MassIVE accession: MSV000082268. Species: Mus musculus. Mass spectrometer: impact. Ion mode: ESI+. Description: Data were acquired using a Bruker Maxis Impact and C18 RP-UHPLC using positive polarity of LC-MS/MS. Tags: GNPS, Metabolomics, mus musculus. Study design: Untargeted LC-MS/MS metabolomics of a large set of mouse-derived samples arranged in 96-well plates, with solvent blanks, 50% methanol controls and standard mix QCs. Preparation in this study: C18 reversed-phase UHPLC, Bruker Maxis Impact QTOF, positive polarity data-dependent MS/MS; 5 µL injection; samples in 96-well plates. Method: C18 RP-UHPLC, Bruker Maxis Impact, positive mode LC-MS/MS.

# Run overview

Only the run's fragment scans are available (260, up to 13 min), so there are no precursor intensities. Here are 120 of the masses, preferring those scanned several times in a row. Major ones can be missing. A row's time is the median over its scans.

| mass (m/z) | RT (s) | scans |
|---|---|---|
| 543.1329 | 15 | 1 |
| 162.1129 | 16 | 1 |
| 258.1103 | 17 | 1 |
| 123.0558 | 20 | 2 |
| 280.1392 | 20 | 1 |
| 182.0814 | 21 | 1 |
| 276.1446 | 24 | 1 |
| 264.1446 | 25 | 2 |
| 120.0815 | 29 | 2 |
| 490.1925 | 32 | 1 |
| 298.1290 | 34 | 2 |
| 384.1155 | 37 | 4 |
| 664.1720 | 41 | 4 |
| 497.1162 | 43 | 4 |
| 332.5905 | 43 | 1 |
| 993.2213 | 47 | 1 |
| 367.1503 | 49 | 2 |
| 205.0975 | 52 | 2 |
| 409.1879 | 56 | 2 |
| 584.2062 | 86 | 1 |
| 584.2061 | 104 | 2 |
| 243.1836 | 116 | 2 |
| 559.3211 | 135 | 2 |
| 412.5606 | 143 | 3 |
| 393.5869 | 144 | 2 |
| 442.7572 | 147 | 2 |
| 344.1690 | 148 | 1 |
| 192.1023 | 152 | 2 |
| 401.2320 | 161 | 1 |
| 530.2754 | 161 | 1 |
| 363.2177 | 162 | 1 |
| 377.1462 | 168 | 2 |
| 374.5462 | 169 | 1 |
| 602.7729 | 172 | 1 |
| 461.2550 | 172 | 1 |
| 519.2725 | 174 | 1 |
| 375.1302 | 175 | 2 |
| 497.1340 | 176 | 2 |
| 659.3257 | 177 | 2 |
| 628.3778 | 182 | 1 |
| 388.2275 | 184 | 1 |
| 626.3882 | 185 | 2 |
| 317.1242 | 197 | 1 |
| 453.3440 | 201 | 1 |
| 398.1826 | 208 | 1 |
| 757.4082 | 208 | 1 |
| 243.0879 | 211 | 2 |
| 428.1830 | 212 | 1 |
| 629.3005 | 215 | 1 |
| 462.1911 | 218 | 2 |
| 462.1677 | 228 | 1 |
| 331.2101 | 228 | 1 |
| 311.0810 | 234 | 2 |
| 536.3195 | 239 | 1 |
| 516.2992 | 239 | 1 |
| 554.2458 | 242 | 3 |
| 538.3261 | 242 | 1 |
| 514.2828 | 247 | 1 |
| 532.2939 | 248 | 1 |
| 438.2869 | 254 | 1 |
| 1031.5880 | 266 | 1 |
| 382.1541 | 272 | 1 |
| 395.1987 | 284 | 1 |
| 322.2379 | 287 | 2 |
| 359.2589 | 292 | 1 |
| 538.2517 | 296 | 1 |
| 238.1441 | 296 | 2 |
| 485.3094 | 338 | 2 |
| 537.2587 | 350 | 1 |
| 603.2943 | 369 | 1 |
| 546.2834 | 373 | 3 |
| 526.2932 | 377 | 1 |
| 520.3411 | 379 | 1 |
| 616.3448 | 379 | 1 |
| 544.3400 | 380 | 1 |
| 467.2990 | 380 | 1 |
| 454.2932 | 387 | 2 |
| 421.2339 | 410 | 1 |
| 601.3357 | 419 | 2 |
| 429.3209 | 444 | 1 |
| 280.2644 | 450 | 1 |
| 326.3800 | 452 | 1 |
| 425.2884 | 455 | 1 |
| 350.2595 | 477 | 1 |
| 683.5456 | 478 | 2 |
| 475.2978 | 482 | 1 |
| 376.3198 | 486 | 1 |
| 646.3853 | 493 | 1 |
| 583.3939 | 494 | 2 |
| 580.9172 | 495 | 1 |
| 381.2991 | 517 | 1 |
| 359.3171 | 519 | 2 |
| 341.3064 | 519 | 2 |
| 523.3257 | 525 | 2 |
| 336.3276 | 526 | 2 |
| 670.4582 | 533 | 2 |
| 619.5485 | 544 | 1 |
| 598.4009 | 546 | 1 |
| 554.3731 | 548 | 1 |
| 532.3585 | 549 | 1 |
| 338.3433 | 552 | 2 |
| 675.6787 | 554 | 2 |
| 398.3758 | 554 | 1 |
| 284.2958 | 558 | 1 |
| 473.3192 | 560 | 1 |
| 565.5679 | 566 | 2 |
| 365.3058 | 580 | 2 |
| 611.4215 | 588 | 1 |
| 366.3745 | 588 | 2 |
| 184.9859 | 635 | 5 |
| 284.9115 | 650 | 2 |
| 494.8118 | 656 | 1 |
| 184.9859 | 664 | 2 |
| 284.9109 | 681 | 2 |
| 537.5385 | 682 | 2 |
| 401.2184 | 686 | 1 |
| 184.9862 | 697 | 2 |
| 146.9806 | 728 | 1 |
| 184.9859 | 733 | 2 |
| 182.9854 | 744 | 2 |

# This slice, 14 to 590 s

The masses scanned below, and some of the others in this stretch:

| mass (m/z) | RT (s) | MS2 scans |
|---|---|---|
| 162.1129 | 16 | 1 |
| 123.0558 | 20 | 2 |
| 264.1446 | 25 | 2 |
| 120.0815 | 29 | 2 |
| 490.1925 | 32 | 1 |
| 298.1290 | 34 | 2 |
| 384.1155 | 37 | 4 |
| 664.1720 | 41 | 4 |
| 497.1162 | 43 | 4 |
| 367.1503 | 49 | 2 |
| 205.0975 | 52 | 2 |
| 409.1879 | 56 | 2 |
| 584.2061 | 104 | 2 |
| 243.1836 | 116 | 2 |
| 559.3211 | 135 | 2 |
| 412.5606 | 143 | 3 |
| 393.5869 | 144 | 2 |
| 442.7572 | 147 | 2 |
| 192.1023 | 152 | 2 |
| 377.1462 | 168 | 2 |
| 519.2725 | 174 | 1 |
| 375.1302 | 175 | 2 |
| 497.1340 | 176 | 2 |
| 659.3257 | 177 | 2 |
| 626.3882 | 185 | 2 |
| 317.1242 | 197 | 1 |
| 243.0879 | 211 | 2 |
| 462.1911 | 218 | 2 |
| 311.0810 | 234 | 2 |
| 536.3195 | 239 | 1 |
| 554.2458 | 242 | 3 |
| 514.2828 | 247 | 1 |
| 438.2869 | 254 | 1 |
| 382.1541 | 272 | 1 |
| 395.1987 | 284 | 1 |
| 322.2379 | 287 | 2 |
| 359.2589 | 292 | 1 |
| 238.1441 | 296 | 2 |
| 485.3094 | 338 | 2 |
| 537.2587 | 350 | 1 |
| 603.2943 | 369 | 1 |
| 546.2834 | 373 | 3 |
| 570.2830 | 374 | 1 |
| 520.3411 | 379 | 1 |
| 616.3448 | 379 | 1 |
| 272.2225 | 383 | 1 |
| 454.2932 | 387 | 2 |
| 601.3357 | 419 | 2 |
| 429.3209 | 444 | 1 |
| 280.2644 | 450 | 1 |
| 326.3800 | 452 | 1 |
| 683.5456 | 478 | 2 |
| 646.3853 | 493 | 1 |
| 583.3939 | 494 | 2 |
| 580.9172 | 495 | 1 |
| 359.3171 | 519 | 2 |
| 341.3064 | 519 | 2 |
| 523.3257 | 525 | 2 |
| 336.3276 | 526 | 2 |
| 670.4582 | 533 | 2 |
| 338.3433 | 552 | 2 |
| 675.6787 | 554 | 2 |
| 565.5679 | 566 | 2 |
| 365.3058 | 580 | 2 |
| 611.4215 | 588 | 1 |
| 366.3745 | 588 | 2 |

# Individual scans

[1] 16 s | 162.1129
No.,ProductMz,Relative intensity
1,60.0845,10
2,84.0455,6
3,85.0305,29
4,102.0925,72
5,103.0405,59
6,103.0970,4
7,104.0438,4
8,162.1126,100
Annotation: [M+H]+, C7H15NO3, C[N+](C)(C)CC(O)CC(=O)[O-], Carnitine [level 2]. (Organonitrogen compounds).
Peak assignments: m/z 102.0925 C5H12NO+ (C2H4O2 lost); m/z 162.1126 precursor

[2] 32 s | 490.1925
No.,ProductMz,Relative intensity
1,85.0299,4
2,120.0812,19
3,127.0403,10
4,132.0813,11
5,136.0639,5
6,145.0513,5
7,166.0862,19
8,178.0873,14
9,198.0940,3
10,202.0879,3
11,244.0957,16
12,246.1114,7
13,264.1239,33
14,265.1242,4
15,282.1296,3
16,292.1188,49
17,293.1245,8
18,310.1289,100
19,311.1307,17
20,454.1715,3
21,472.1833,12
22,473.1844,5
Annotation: Ion formula C21H32NO12+; adduct and structure open. Class: Carboxylic acids and derivatives.
Peak assignments: m/z 120.0812 C8H10N+; m/z 127.0403 C6H7O3+; m/z 132.0813 C9H10N+; m/z 166.0862 C9H12NO2+; m/z 178.0873 C10H12NO2+; m/z 244.0957 C11H16O6+•; m/z 264.1239 C14H18NO4+; m/z 265.1242 C18H17O2+; m/z 292.1188 C15H18NO5+ (C6H14O7 lost); m/z 310.1289 C15H20NO6+ (C6H12O6 lost); m/z 472.1833 C21H30NO11+ (H2O lost)

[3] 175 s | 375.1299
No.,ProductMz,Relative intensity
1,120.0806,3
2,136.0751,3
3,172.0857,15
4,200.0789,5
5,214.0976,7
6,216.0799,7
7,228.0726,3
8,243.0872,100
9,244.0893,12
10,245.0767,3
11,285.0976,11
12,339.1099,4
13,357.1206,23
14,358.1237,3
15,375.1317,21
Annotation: C17H19N4O6+; most likely C17H18N4O6 as [M+H]+. No structure assigned. Class: Pteridines and derivatives.
Peak assignments: m/z 214.0976 C12H12N3O+ (C5H7NO5 lost); m/z 285.0976 C14H13N4O3+ (C3H6O3 lost); m/z 339.1099 C17H15N4O4+ (2 H2O lost); m/z 357.1206 C17H17N4O5+ (H2O lost); m/z 375.1317 precursor
Structure candidates for C17H18N4O6 [M+H]+, most likely first: 27% Cc1cc2nc3c(=O)[nH]c(=O)nc-3n(CC(O)C(O)C(=O)CO)c2cc1C; 6% Cc1cc2nc3c(=O)[nH]c(=O)nc-3n(CC3OC(O)C(O)C3O)c2cc1C; 67% other

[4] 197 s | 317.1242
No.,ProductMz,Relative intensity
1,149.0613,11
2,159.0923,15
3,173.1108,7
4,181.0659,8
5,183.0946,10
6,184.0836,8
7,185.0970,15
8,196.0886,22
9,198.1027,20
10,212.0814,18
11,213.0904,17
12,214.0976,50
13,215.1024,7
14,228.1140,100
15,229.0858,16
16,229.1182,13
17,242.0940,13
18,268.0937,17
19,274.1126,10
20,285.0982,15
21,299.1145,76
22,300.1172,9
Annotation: C15H17N4O4+; most likely C15H16N4O4 as [M+H]+. No structure assigned.
Peak assignments: m/z 159.0923 C10H11N2+ (C5H6N2O4 lost); m/z 181.0659 C13H9O+ (C2H8N4O3 lost); m/z 185.0970 C13H13O+ (C2H4N4O3 lost); m/z 198.1027 C12H12N3+ (C3H5NO4 lost); m/z 212.0814 C12H10N3O+ (C3H7NO3 lost); m/z 213.0904 C12H11N3O+•; m/z 214.0976 C12H12N3O+ (C3H5NO3 lost); m/z 228.1140 C13H14N3O+ (C2H3NO3 lost); m/z 242.0940 C13H12N3O2+ (C2H5NO2 lost); m/z 285.0982 C14H13N4O3+ (CH4O lost); m/z 299.1145 C15H15N4O3+ (H2O lost)

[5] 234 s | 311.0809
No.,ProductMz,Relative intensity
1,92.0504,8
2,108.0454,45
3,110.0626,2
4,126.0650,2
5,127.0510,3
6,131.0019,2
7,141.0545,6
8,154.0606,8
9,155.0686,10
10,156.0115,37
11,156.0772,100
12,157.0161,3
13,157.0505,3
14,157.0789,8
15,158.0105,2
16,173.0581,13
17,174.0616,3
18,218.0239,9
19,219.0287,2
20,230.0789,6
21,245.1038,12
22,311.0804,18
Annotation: [M+H]+ of C12H14N4O4S, probably Sulfadimethoxine, COc1cc(NS(=O)(=O)c2ccc(N)cc2)nc(OC)n1. Class: Benzene and substituted derivatives.
Peak assignments: m/z 92.0504 C6H6N+ from *c1ccc(N)cc1; m/z 108.0454 C6H6NO+; m/z 141.0545 C7H9O3+ (C5H6N4OS lost); m/z 156.0115 C6H6NO2S+ from *S(=O)(=O)c1ccc(N)cc1; m/z 156.0772 C6H10N3O2+ from *Nc1cc(OC)nc(OC)n1; m/z 173.0581 C9H7N3O+•; m/z 218.0239 C6H8N3O4S+ from *S(=O)(=O)Nc1cc(OC)nc(OC)n1; m/z 245.1038 C12H13N4O2+ (H2O2S lost); m/z 311.0804 precursor
Structure candidates for C12H14N4O4S [M+H]+, most likely first: 78% Sulfadimethoxine, COc1cc(NS(=O)(=O)c2ccc(N)cc2)nc(OC)n1; 9% sulphamoprine, COc1cc(OC)nc(NS(=O)(=O)c2ccc(N)cc2)n1; 5% Sulfadoxine, COc1ncnc(NS(=O)(=O)c2ccc(N)cc2)c1OC; 8% other

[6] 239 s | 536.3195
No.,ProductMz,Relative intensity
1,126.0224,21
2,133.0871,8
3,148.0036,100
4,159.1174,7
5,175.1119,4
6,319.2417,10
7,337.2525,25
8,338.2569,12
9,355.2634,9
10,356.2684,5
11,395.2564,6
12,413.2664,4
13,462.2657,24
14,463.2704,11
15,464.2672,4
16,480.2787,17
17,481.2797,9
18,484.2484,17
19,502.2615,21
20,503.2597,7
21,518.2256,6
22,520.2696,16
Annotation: Fragments with one fitting formula: 159.1174 C12H15+, 133.0871 C6H13O3+.

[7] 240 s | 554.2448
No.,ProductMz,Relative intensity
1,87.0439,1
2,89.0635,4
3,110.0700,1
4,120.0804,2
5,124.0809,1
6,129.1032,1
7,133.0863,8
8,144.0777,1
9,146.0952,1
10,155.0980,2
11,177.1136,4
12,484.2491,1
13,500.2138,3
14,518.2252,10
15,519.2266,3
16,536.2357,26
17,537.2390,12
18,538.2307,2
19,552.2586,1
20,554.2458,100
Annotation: Neutral losses: H2O to 536.2357, 2 H2O to 518.2252, 3 H2O to 500.2138. Fragments with one fitting formula: 129.1032 C6H13N2O+, 120.0804 C8H10N+, 87.0439 C4H7O2+.

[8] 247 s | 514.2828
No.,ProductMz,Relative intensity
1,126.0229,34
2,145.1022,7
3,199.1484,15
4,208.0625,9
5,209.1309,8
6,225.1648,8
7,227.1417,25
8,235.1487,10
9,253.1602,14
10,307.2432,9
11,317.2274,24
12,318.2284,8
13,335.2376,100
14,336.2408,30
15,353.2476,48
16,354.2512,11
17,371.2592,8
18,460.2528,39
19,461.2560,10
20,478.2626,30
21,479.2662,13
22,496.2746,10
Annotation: [M+H]+ of C26H43NO7S; best candidate, uncertain: 7-oxo-taurodeoxycholate, CC(CCC(=O)NCCS(=O)(=O)O)C1CCC2C3C(=O)CC4CC(O)CCC4(C)C3CC(O)C12C. Class: Steroids and steroid derivatives.
Peak assignments: m/z 126.0229 C2H8NO3S+; m/z 145.1022 C11H13+; m/z 199.1484 C15H19+; m/z 225.1648 C17H21+; m/z 235.1487 C18H19+; m/z 253.1602 C18H21O+; m/z 307.2432 C23H31+; m/z 317.2274 C24H29+; m/z 335.2376 C24H31O+; m/z 353.2476 C24H33O2+; m/z 371.2592 C24H35O3+; m/z 460.2528 C26H38NO4S+ (3 H2O lost); m/z 478.2626 C26H40NO5S+ (2 H2O lost); m/z 496.2746 C26H42NO6S+ (H2O lost)
Structure candidates for C26H43NO7S [M+H]+, most likely first: 70% 7-oxo-taurodeoxycholate, CC(CCC(=O)NCCS(=O)(=O)O)C1CCC2C3C(=O)CC4CC(O)CCC4(C)C3CC(O)C12C; 30% other

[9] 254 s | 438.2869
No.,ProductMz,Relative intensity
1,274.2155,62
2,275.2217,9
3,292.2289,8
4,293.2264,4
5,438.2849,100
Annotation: Best ion formula, uncertain: C24H40NO6+.
Peak assignments: m/z 292.2289 C18H30NO2+ (C6H10O4 lost); m/z 293.2264 C22H29+; m/z 438.2849 precursor

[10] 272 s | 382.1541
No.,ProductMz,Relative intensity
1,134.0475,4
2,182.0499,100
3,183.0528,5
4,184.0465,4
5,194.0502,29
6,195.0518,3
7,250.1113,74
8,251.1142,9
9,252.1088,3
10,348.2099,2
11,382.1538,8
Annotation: [M+H]+ of C16H23N5O4S, probably CSc1nc(NCC=C(C)C)c2ncn(C3OC(CO)C(O)C3O)c2n1. Class: Purine nucleosides.
Peak assignments: m/z 184.0465 C5H6N5O3+ (C11H18OS lost); m/z 194.0502 C7H8N5S+ (C9H16O4 lost); m/z 250.1113 C10H20NO4S+ (C6H4N4 lost); m/z 382.1538 precursor
Structure candidates for C16H23N5O4S [M+H]+, most likely first: 75% CSc1nc(NCC=C(C)C)c2ncn(C3OC(CO)C(O)C3O)c2n1; 25% other

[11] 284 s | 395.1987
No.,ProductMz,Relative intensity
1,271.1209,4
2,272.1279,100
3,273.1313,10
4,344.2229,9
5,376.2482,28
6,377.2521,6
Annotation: Best ion formula, uncertain: C23H27N2O4+. This scan alone may not settle the call.
Peak assignments: m/z 272.1279 C16H18NO3+ (C7H9NO lost)

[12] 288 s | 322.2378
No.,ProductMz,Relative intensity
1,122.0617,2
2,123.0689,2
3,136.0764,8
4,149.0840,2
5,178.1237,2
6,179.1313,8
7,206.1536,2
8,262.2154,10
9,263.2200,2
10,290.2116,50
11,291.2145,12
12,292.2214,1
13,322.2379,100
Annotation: Tentatively methyl 12-(5-hydroxy-6-methyl-2-pyridinyl)dodecanoate, COC(=O)CCCCCCCCCCCc1ccc(O)c(C)n1 or a related isomer (C19H31NO3, [M+H]+).
Peak assignments: m/z 136.0764 C8H10NO+ (C11H22O2 lost); m/z 179.1313 C11H17NO+•; m/z 290.2116 C18H28NO2+ (CH4O lost); m/z 322.2379 precursor
Structure candidates for C19H31NO3 [M+H]+, most likely first: 27% methyl 12-(5-hydroxy-6-methyl-2-pyridinyl)dodecanoate, COC(=O)CCCCCCCCCCCc1ccc(O)c(C)n1; 73% other

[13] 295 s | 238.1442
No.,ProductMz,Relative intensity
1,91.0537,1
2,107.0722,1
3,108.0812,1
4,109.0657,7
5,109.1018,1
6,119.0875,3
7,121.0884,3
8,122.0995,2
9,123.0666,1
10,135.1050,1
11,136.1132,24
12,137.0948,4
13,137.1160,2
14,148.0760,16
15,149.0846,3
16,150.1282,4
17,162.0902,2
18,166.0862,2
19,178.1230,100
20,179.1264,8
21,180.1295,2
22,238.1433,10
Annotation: C13H20NO3+; most likely C13H19NO3 as [M+H]+. No structure assigned.
Peak assignments: m/z 109.0657 C7H9O+ (C6H11NO2 lost); m/z 136.1132 C9H14N+ (C4H6O3 lost); m/z 148.0760 C9H10NO+ (C4H10O2 lost); m/z 178.1230 C11H16NO+ (C2H4O2 lost); m/z 238.1433 precursor

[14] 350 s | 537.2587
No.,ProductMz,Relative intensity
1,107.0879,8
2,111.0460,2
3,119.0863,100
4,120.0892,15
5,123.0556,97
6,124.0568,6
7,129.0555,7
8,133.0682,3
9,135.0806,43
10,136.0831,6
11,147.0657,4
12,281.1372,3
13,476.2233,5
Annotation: Fragments with one fitting formula: 129.0555 C6H9O3+, 119.0863 C9H11+.

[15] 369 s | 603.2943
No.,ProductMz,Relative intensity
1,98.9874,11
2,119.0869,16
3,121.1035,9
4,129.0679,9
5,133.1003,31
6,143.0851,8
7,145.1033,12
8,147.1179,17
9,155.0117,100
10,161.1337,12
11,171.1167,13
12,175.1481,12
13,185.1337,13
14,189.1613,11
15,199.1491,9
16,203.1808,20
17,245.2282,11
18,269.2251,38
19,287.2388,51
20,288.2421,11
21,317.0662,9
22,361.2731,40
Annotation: Best ion formula, uncertain: C29H48O11P+.
Peak assignments: m/z 119.0869 C9H11+; m/z 143.0851 C11H11+; m/z 147.1179 C11H15+; m/z 155.0117 C3H8O5P+; m/z 161.1337 C12H17+; m/z 171.1167 C13H15+; m/z 175.1481 C13H19+; m/z 185.1337 C14H17+; m/z 199.1491 C15H19+; m/z 203.1808 C15H23+; m/z 245.2282 C18H29+; m/z 287.2388 C20H31O+; m/z 361.2731 C23H37O3+

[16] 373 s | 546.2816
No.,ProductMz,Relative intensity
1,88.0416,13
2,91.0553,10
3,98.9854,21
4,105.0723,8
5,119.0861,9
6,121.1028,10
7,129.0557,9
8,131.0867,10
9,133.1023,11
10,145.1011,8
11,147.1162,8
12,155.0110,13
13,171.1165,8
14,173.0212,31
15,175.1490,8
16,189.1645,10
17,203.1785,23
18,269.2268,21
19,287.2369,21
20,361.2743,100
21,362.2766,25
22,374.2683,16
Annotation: Ion formula C26H45NO9P+; adduct and structure open. Class: Glycerophospholipids.
Peak assignments: m/z 91.0553 C7H7+; m/z 98.9854 H4O4P+; m/z 119.0861 C9H11+; m/z 129.0557 C6H9O3+; m/z 131.0867 C10H11+; m/z 133.1023 C10H13+; m/z 145.1011 C11H13+; m/z 155.0110 C3H8O5P+; m/z 171.1165 C13H15+; m/z 173.0212 C3H10O6P+; m/z 175.1490 C13H19+; m/z 189.1645 C14H21+; m/z 269.2268 C20H29+; m/z 287.2369 C20H31O+; m/z 361.2743 C23H37O3+ (C3H8NO6P lost)

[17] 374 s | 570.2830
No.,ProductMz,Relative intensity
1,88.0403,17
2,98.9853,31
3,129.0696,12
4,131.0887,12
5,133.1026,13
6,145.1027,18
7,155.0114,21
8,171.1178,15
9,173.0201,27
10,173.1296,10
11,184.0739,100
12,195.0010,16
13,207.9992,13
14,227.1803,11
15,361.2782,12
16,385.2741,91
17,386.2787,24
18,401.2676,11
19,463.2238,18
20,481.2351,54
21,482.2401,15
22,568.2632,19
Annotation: Likely the lipid LPS 22:6 (C28H44NO9P, [M+H]+).
Peak assignments: m/z 88.0403 C3H6NO2+; m/z 98.9853 H4O4P+; m/z 129.0696 C10H9+; m/z 133.1026 C10H13+; m/z 155.0114 C3H8O5P+; m/z 171.1178 C13H15+; m/z 184.0739 C5H15NO4P+; m/z 227.1803 C17H23+; m/z 361.2782 C26H35N+•; m/z 463.2238 C25H36O6P+ (C3H9NO3 lost); m/z 481.2351 C25H38O7P+ (C3H7NO2 lost)

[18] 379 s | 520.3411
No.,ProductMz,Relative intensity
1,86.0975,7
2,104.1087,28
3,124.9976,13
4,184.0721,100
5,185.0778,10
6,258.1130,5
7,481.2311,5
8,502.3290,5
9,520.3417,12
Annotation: Ion formula C26H51NO7P+; adduct and structure open. This scan alone may not settle the call.

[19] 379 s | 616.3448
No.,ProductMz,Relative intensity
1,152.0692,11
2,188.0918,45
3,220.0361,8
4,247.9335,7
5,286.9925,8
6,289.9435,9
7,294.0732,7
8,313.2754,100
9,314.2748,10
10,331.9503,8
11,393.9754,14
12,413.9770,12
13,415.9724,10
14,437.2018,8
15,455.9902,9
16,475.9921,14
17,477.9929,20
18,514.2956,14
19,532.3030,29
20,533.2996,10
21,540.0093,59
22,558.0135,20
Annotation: C27H55NO12P+; most likely C27H54NO12P as [M+H]+. No structure assigned. Class: Glycerophospholipids.
Peak assignments: m/z 188.0918 C8H14NO4+; m/z 294.0732 C10H17NO7P+; m/z 313.2754 C19H37O3+; m/z 514.2956 C26H45NO7P+
Structure candidates for C27H54NO12P [M+H]+, most likely first: 41% CCCCCCCCCCCCCCCC(=O)OCC(O)COP(=O)(O)OCCNCC1(O)OCC(O)C(O)C1O; 13% CCCCCCCCCCCCCCCC(=O)OC(CO)COP(=O)(O)OCCNCC1(O)OCC(O)C(O)C1O; 46% other

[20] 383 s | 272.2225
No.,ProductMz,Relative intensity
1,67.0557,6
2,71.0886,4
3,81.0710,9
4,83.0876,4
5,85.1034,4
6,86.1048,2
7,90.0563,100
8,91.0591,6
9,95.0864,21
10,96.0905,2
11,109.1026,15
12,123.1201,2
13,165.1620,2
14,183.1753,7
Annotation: Ion formula C15H30NO3+; adduct and structure open. This scan alone may not settle the call.

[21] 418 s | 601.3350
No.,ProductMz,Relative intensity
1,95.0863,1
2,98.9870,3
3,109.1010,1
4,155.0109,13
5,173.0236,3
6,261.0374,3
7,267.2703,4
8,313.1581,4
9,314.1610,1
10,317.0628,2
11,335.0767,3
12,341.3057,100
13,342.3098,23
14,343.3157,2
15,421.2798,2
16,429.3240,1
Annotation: Likely the lipid LPI 18:0 (C27H53O12P, [M+H]+).
Peak assignments: m/z 155.0109 C3H8O5P+; m/z 341.3057 C21H41O3+

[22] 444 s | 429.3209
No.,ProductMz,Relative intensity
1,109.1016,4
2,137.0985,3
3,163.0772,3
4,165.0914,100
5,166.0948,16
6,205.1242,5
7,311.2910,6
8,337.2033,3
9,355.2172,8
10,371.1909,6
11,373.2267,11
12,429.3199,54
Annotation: Best ion formula, uncertain: C24H45O6+. This scan alone may not settle the call.
Peak assignments: m/z 165.0914 C10H13O2+; m/z 205.1242 C13H17O2+; m/z 429.3199 precursor

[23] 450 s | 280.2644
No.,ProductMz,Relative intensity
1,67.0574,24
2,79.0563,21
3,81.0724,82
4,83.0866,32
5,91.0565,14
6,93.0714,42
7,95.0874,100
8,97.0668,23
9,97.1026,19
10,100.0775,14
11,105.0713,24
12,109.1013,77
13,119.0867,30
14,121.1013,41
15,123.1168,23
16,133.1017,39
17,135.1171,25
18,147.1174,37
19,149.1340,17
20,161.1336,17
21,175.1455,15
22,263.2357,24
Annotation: Ion formula C18H34NO+; adduct and structure open. This scan alone may not settle the call. Some main peaks are unassigned, so the spectrum may be mixed.

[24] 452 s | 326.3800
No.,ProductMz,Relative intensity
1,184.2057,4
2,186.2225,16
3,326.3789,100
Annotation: Tentatively Didecyl-dimethylammonium, CCCCCCCCCC[N+](C)(C)CCCCCCCCCC or a related isomer (C22H48N, [M]+). Class: Organonitrogen compounds. This scan alone may not settle the call.
Peak assignments: m/z 184.2057 C12H26N+ (C10H22 lost); m/z 186.2225 C12H28N+ (C10H20 lost); m/z 326.3789 precursor

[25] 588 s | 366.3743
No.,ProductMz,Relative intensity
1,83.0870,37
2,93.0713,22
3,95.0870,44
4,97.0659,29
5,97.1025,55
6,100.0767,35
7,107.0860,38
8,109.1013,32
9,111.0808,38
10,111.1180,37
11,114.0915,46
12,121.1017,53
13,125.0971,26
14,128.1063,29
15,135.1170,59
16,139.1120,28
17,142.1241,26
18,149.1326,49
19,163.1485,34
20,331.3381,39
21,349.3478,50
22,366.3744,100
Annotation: C24H48NO+; most likely C24H47NO as [M+H]+. No structure assigned. Class: Fatty Acyls.
Peak assignments: m/z 97.0659 C6H9O+; m/z 97.1025 C7H13+; m/z 100.0767 C5H10NO+; m/z 107.0860 C8H11+; m/z 109.1013 C8H13+; m/z 111.0808 C7H11O+; m/z 111.1180 C8H15+; m/z 114.0915 C6H12NO+; m/z 121.1017 C9H13+; m/z 125.0971 C8H13O+; m/z 135.1170 C10H15+; m/z 139.1120 C9H15O+; m/z 142.1241 C8H16NO+; m/z 149.1326 C11H17+; m/z 163.1485 C12H19+; m/z 331.3381 C24H43+ (H2O + NH3 lost); m/z 349.3478 C24H45O+ (NH3 lost); m/z 366.3744 precursor

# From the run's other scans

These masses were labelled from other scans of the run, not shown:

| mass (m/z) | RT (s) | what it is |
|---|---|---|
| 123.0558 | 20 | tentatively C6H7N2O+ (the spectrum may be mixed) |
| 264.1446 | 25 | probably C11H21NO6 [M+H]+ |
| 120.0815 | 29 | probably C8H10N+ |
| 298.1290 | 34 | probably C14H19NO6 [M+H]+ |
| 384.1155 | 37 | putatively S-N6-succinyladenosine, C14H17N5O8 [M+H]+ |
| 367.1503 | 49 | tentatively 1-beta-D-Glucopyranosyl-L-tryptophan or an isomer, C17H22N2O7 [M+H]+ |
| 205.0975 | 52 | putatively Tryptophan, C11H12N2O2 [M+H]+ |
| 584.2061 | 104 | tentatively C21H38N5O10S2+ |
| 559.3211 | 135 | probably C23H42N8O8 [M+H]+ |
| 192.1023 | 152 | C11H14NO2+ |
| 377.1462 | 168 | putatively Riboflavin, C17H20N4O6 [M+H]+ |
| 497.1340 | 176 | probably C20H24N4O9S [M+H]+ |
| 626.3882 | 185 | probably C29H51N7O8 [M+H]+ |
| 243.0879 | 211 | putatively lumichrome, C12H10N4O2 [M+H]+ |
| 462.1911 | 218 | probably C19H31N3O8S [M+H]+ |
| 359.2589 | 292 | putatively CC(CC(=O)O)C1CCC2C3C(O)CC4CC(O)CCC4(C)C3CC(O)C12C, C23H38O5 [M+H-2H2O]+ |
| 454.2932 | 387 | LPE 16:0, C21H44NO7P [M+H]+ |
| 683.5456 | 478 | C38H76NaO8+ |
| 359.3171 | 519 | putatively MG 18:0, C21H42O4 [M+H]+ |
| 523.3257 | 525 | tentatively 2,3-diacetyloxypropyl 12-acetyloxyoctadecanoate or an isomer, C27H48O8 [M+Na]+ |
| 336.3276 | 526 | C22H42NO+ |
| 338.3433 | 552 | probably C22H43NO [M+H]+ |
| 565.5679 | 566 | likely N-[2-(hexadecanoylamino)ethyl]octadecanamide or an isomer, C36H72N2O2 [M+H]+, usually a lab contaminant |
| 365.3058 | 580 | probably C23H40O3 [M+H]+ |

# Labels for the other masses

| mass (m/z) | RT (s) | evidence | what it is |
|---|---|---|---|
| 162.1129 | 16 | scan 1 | putatively Carnitine, C7H15NO3 [M+H]+ |
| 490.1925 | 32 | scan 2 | C21H32NO12+ |
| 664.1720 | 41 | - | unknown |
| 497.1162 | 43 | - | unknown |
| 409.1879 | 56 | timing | probably [2M+H]+ of the molecule that gives 205.0975 (putatively Tryptophan) |
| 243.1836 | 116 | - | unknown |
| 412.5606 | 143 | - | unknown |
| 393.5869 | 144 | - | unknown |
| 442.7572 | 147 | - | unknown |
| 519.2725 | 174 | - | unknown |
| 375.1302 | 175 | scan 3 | probably C17H18N4O6 [M+H]+ |
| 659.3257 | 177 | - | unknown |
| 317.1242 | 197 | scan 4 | probably C15H16N4O4 [M+H]+ |
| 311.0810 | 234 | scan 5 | likely Sulfadimethoxine, C12H14N4O4S [M+H]+, often an added standard |
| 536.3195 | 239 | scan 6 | unknown |
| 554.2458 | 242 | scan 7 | unknown |
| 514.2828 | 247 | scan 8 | tentatively 7-oxo-taurodeoxycholate, C26H43NO7S [M+H]+ |
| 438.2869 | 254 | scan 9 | tentatively C24H40NO6+ |
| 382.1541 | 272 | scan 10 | likely CSc1nc(NCC=C(C)C)c2ncn(C3OC(CO)C(O)C3O)c2n1, C16H23N5O4S [M+H]+ |
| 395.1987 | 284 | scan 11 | tentatively C23H27N2O4+ |
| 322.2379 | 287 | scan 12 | tentatively methyl 12-(5-hydroxy-6-methyl-2-pyridinyl)dodecanoate or an isomer, C19H31NO3 [M+H]+ |
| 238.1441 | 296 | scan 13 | probably C13H19NO3 [M+H]+ |
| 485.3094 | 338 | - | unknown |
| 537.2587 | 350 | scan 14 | unknown |
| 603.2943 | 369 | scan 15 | tentatively C29H48O11P+ |
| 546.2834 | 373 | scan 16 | C26H45NO9P+ |
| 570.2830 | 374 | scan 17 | likely LPS 22:6, C28H44NO9P [M+H]+ |
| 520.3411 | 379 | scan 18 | probably C26H51NO7P+ |
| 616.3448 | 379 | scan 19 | probably C27H54NO12P [M+H]+ |
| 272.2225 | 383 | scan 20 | probably C15H30NO3+ |
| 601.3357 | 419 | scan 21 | likely LPI 18:0, C27H53O12P [M+H]+ |
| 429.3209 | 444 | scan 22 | tentatively C24H45O6+ |
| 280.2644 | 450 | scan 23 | probably C18H34NO+ (the spectrum may be mixed) |
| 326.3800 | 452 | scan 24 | tentatively Didecyl-dimethylammonium or an isomer, C22H48N [M]+, usually a lab contaminant |
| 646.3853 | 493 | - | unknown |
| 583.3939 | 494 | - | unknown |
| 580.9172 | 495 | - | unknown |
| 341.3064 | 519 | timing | probably [M+H-H2O]+ of the molecule that gives 359.3171 (putatively MG 18:0) |
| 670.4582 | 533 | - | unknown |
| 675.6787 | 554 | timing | probably [2M+H]+ of the molecule that gives 338.3433 (C22H43NO) |
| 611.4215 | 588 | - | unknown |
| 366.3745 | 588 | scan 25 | probably C24H47NO [M+H]+ |

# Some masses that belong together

- At 52 s, 2 masses probably come from one molecule, putatively Tryptophan (C11H12N2O2): 205.0975 [M+H]+ and 409.1879 [2M+H]+.
- At 519 s, 2 masses probably come from one molecule, putatively MG 18:0 (C21H42O4): 359.3171 [M+H]+ and 341.3064 [M+H-H2O]+.
- At 552 s, 2 masses probably come from one molecule, C22H43NO: 338.3433 [M+H]+ and 675.6787 [2M+H]+.